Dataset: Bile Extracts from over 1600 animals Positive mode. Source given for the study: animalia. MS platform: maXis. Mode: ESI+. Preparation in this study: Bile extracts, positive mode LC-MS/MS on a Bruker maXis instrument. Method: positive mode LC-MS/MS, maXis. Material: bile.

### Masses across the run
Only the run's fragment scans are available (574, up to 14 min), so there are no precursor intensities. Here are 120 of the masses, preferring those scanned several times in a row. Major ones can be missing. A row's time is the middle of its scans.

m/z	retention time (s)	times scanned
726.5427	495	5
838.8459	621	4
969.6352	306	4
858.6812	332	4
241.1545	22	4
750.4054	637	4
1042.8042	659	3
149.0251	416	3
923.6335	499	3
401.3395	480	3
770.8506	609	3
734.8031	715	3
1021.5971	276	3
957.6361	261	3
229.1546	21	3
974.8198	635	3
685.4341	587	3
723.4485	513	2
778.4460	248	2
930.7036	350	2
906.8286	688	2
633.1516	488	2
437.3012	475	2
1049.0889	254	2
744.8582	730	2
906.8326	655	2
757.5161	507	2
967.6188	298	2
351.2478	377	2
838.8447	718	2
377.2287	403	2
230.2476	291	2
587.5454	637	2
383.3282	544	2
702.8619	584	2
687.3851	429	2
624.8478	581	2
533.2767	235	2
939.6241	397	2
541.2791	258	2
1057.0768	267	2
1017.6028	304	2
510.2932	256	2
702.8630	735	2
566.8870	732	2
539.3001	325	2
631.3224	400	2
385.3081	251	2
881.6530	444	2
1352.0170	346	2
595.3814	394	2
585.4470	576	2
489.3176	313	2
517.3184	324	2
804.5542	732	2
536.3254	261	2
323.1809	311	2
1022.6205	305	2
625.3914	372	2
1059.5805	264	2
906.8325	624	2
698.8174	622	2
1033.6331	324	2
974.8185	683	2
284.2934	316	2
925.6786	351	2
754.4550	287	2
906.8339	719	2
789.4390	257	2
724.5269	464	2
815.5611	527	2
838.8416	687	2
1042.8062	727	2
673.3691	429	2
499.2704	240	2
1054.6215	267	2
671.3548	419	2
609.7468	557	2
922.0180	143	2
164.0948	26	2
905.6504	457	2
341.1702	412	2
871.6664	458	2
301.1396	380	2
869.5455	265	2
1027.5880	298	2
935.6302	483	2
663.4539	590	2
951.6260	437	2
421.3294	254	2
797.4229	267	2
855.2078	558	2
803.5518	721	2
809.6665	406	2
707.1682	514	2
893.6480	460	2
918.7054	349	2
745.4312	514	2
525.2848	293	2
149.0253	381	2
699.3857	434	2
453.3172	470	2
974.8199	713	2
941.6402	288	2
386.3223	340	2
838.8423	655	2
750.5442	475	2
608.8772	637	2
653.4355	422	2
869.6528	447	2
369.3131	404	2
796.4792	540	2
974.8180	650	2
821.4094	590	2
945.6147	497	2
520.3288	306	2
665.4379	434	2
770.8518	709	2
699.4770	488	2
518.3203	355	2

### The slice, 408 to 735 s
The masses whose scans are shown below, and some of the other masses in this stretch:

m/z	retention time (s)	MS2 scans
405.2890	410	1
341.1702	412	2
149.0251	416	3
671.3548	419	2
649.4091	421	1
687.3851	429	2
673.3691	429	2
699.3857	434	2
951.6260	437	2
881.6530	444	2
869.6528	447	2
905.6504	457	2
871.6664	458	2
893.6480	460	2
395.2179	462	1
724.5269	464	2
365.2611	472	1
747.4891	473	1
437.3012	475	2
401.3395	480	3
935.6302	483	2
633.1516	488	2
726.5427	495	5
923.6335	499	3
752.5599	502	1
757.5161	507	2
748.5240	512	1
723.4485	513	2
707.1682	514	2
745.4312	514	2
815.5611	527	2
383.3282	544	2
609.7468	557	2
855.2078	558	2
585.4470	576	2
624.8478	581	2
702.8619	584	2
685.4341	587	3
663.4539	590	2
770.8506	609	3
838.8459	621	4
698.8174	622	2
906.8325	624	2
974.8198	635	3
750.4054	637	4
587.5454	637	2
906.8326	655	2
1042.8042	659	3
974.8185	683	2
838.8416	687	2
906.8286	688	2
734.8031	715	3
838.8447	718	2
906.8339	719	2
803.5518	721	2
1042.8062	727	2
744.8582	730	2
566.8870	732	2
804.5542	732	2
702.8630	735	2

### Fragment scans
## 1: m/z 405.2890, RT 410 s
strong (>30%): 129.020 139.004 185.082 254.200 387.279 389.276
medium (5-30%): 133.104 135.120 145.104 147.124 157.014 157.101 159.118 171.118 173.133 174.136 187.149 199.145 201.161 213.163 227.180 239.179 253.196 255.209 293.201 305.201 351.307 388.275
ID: Mass differences fit H2O to 387.279. Small ions: 157.101 C12H13+, 147.124 C5H15N4O+. Formula: undetermined. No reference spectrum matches.

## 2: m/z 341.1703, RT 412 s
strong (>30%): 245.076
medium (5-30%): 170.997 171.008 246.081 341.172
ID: Likely formula C19H26O4 ([M+Na]+, ion C19H26NaO4+).
Ranked candidates for C19H26O4 [M+Na]+: CCCCOC(=O)c1ccccc1C(=O)OC1(C)CCCCC1 (0.42); CC(C)COC(=O)c1ccccc1C(=O)OC1(C)CCCCC1 (0.11); CCCCOC(=O)c1ccccc1C(=O)OC(C)C1CCCC1 (0.07); something else (0.40)
Peaks: 245.076 C12H14NaO4+ (C7H12 lost); 341.172 C19H26NaO4+ (precursor)

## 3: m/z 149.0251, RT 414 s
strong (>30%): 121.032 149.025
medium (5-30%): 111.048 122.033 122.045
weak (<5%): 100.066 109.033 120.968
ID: Ranked ion formulas (unconfirmed): C5H9O3S+, score 0.37. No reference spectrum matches.

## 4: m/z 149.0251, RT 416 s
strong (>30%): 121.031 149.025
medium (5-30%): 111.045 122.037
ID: Mass differences fit CO to 121.031. Ranked ion formulas (unconfirmed): C5H9O3S+, score 0.32. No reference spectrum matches.

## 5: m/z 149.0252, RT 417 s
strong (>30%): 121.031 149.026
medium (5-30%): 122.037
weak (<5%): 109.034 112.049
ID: Mass differences fit CO to 121.031. Ranked ion formulas (unconfirmed): C5H9O3S+, score 0.18. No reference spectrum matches.

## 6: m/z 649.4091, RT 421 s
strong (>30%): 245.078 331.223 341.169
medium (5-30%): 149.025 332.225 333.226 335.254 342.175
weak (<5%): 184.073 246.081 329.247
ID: Best ion formula, uncertain: C35H60NaO9+. The selected precursor is its M+2 isotope peak.

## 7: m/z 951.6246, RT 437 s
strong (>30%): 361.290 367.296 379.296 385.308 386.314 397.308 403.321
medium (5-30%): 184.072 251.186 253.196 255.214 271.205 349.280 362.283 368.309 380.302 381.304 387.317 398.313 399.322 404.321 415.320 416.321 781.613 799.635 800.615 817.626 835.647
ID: Tentatively the lipid FA 22:6 amide of phenylalanine (C31H41NO3, [2M+H]+). This ion alone may not settle the call.
Peaks: 251.186 C12H27O5+; 253.196 C19H25+; 271.205 C19H27O+; 361.290 C27H37+; 362.283 C26H36N+; 380.302 C19H42NO6+; 403.321 C26H43O3+; 800.615 C59H78N+; 835.647 C59H83N2O+

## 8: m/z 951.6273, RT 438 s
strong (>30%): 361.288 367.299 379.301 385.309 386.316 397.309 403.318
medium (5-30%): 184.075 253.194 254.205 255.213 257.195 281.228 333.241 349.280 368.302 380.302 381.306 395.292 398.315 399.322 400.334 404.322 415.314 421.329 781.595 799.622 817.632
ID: Best ion formula, uncertain: C62H83N2O6+. This ion alone may not settle the call.
Peaks: 184.075 C12H10NO+; 253.194 C19H25+; 255.213 C19H27+; 281.228 C21H29+; 361.288 C27H37+; 367.299 C26H39O+; 379.301 C27H39O+; 415.314 C22H43N2O5+; 799.622 C60H79+

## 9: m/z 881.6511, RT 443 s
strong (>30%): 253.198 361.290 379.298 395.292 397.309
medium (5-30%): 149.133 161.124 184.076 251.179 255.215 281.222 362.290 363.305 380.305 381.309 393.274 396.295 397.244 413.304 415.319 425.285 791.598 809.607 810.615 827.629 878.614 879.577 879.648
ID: Small ions: 149.133 C11H17+. Formula: undetermined. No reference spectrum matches.

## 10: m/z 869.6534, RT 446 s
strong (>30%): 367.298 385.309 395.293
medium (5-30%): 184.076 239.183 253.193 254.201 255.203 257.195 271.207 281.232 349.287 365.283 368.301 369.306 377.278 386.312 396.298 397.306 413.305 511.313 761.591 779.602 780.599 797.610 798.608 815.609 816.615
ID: Tentatively the lipid SM 42:1;O3 (C47H95N2O7P, [M+K]+). This ion alone may not settle the call.
Peaks: 184.076 C12H10NO+; 271.207 C19H27O+; 780.599 C44H88KNO5P+ (C3H7NO2 lost); 798.608 C44H90KNO6P+ (C3H5NO lost); 815.609 C43H89KN2O7P+ (C4H6 lost)

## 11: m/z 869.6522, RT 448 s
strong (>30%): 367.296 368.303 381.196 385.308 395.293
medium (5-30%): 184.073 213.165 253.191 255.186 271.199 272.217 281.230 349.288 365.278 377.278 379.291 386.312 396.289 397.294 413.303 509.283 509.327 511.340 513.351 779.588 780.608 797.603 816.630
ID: Tentatively the lipid SM 42:1;O3 (C47H95N2O7P, [M+K]+). This ion alone may not settle the call.
Peaks: 213.165 C16H21+; 271.199 C14H27N2O3+; 797.603 C47H87KN2O3P+; 816.630 C44H92KNO7P+ (C3H3N lost)

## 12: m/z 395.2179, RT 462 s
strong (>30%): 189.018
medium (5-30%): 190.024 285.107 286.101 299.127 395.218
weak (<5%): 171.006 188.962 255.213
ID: Best ion formula, uncertain: C23H32NaO4+.
Peaks: 285.107 C15H18NaO4+; 395.218 C23H32NaO4+ (precursor)

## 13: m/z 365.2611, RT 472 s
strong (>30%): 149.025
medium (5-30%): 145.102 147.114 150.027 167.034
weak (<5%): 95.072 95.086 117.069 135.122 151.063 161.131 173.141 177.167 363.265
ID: Small ions: 145.102 C11H13+. Ranked ion formulas (unconfirmed): C21H37N2OS+, score 0.09. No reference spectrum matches.

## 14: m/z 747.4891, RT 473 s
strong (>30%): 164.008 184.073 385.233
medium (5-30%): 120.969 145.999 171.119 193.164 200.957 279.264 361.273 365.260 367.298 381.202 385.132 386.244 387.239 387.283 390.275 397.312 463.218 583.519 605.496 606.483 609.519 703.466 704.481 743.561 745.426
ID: Mass differences fit HNCO to 704.481. Ranked ion formulas (unconfirmed): C41H73NaO8P+, score 0.19. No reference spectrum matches.

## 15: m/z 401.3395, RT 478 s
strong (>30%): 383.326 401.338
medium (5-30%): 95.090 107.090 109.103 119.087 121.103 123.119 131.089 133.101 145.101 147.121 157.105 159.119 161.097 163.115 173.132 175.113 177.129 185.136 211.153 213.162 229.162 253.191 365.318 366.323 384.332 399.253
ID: Composition C27H45O2+; not identified further.

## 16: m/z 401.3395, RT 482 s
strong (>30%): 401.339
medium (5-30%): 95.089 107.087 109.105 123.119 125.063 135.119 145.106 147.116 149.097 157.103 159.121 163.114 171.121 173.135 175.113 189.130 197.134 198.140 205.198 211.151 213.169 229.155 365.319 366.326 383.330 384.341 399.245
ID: Composition C27H45O2+; not identified further.

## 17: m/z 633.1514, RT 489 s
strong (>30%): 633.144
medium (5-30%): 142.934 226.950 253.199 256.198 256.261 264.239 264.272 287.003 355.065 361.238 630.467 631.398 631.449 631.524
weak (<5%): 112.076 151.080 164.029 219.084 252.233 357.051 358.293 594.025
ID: Reads as siloxane background ion. This scan alone may not settle the call.

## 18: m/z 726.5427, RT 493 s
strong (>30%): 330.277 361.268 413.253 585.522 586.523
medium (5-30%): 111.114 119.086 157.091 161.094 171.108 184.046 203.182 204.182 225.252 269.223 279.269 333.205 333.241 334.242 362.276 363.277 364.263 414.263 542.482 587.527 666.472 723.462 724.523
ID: Best ion formula, uncertain: C41H77NO7P+.
Peaks: 119.086 C9H11+; 161.094 C11H13O+; 269.223 C20H29+; 279.269 C19H35O+; 330.277 C22H36NO+; 333.205 C20H29O4+; 333.241 C21H33O3+; 414.263 C18H41NO7P+; 585.522 C39H69O3+

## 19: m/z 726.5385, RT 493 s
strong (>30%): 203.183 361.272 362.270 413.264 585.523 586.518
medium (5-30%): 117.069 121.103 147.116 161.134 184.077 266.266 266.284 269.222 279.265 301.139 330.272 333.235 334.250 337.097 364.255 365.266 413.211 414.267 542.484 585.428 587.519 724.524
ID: Best ion formula, uncertain: C41H77NO7P+. Likely class: Glycerophospholipids.
Peaks: 117.069 C9H9+; 147.116 C11H15+; 161.134 C12H17+; 266.284 C18H36N+; 279.265 C19H35O+; 301.139 C11H26O7P+; 361.272 C23H37O3+; 362.270 C22H36NO3+; 365.266 C22H37O4+; 413.211 C21H34O6P+; 413.264 C19H42O7P+; 585.428 C33H62O6P+; 585.523 C39H69O3+; 586.518 C38H68NO3+

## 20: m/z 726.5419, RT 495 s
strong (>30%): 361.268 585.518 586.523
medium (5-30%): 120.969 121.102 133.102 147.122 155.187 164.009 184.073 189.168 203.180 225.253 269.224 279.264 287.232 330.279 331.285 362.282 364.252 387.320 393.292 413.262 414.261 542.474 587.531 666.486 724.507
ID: Best ion formula, uncertain: C41H77NO7P+. Likely class: Glycerophospholipids.
Peaks: 120.969 C2H2O4P+; 121.102 C9H13+; 133.102 C10H13+; 164.009 C4H7NO4P+; 184.073 C5H15NO4P+; 203.180 C15H23+; 269.224 C20H29+; 330.279 C22H36NO+; 331.285 C19H39O4+; 413.262 C19H42O7P+; 414.261 C18H41NO7P+; 666.486 C38H69NO6P+ (C3H8O lost)

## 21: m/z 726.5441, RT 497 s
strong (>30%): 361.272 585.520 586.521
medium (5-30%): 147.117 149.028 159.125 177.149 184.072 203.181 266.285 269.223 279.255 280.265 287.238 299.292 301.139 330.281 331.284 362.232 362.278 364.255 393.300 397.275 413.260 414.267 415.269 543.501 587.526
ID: Best ion formula, uncertain: C41H77NO7P+. Likely class: Glycerophospholipids.
Peaks: 147.117 C11H15+; 177.149 C9H21O3+; 184.072 C5H15NO4P+; 203.181 C15H23+; 266.285 C18H36N+; 280.265 C18H34NO+; 287.238 C20H31O+; 299.292 C19H39O2+; 301.139 C11H26O7P+; 330.281 C22H36NO+; 331.284 C19H39O4+; 361.272 C23H37O3+; 362.232 C21H32NO4+; 393.300 C24H41O4+; 397.275 C26H37O3+; 585.520 C39H69O3+

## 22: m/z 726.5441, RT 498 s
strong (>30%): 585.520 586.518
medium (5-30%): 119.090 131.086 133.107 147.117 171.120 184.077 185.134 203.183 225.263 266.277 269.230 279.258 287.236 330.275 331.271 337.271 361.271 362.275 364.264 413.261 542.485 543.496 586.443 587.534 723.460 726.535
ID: Best ion formula, uncertain: C41H77NO7P+.
Peaks: 131.086 C10H11+; 147.117 C11H15+; 184.077 C12H10NO+; 185.134 C14H17+; 287.236 C20H31O+; 337.271 C21H37O3+; 361.271 C23H37O3+; 585.520 C39H69O3+; 586.518 C38H68NO3+; 726.535 C41H77NO7P+ (precursor)

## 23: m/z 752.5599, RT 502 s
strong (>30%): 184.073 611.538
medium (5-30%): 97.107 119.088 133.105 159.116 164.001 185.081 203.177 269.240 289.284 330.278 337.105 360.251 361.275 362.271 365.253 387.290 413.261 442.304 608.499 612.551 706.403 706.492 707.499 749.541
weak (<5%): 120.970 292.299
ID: Best ion formula, uncertain: C43H79NO7P+. Likely class: Glycerophospholipids.
Peaks: 159.116 C12H15+; 184.073 C5H15NO4P+; 185.081 C9H13O4+; 203.177 C15H23+; 292.299 C20H38N+; 330.278 C22H36NO+; 360.251 C22H34NO3+; 361.275 C23H37O3+; 362.271 C22H36NO3+; 387.290 C25H39O3+; 611.538 C41H71O3+; 707.499 C41H72O7P+ (C2H7N lost)

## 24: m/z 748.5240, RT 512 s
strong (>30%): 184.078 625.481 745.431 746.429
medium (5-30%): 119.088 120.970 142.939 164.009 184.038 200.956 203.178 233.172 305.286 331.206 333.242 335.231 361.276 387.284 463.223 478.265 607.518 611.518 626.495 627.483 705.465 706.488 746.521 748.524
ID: Best ion formula, uncertain: C43H75NO7P+. This ion alone may not settle the call.

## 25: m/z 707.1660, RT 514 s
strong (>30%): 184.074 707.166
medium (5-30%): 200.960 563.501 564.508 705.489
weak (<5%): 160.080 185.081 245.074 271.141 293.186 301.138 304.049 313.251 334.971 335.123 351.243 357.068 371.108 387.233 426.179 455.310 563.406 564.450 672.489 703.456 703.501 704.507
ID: Reads as siloxane background ion. This scan alone may not settle the call.

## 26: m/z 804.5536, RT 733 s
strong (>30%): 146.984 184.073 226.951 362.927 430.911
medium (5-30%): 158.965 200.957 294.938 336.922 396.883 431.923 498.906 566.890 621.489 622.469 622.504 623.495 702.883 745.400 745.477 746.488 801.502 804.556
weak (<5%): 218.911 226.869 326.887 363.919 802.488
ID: Best ion formula, uncertain: C46H79NO8P+. Some main peaks are unassigned, so the spectrum may be mixed.

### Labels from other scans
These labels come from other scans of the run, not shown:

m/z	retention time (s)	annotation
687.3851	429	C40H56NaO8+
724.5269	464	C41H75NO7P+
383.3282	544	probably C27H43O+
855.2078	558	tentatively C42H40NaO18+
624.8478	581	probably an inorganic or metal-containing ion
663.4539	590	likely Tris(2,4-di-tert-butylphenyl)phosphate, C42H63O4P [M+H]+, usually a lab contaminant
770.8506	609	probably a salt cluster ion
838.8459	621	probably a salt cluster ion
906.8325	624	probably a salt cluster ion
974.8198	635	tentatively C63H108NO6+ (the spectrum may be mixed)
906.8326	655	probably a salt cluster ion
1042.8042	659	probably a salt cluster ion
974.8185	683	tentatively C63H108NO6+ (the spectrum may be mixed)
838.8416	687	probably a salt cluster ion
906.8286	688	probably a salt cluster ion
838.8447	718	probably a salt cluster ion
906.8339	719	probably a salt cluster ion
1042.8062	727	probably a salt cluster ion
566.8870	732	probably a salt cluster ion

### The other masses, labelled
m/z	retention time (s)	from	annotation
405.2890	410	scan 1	unassigned
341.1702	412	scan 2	probably C19H26O4 [M+Na]+
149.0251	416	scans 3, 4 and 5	unassigned
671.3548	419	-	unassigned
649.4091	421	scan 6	perhaps an isotope peak of C35H60NaO9+
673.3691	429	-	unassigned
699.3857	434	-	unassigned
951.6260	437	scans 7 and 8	tentatively FA 22:6 amide of phenylalanine, C31H41NO3 [2M+H]+
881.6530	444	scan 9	unassigned
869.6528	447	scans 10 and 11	tentatively SM 42:1;O3, C47H95N2O7P [M+K]+
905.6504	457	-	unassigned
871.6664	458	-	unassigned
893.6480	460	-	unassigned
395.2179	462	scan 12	tentatively C23H32NaO4+
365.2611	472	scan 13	unassigned
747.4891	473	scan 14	unassigned
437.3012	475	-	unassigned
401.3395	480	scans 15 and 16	probably C27H45O2+
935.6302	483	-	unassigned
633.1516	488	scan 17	probably a siloxane background ion
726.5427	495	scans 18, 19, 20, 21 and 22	tentatively C41H77NO7P+
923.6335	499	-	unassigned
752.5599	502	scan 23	tentatively C43H79NO7P+
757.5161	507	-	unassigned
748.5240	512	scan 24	tentatively C43H75NO7P+
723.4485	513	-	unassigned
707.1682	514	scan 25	probably a siloxane background ion
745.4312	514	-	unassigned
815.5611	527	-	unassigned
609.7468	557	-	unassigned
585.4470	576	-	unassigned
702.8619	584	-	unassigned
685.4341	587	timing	probably [M+Na]+ of the molecule that gives 663.4539 (likely Tris(2,4-di-tert-butylphenyl)phosphate), usually a lab contaminant
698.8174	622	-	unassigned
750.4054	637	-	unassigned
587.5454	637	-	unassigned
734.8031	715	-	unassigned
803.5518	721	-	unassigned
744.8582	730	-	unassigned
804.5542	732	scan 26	tentatively C46H79NO8P+ (the spectrum may be mixed)
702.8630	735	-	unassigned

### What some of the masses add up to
- At 590 s, 2 masses probably come from one molecule, likely Tris(2,4-di-tert-butylphenyl)phosphate (C42H63O4P), usually a lab contaminant: 663.4539 [M+H]+ and 685.4341 [M+Na]+.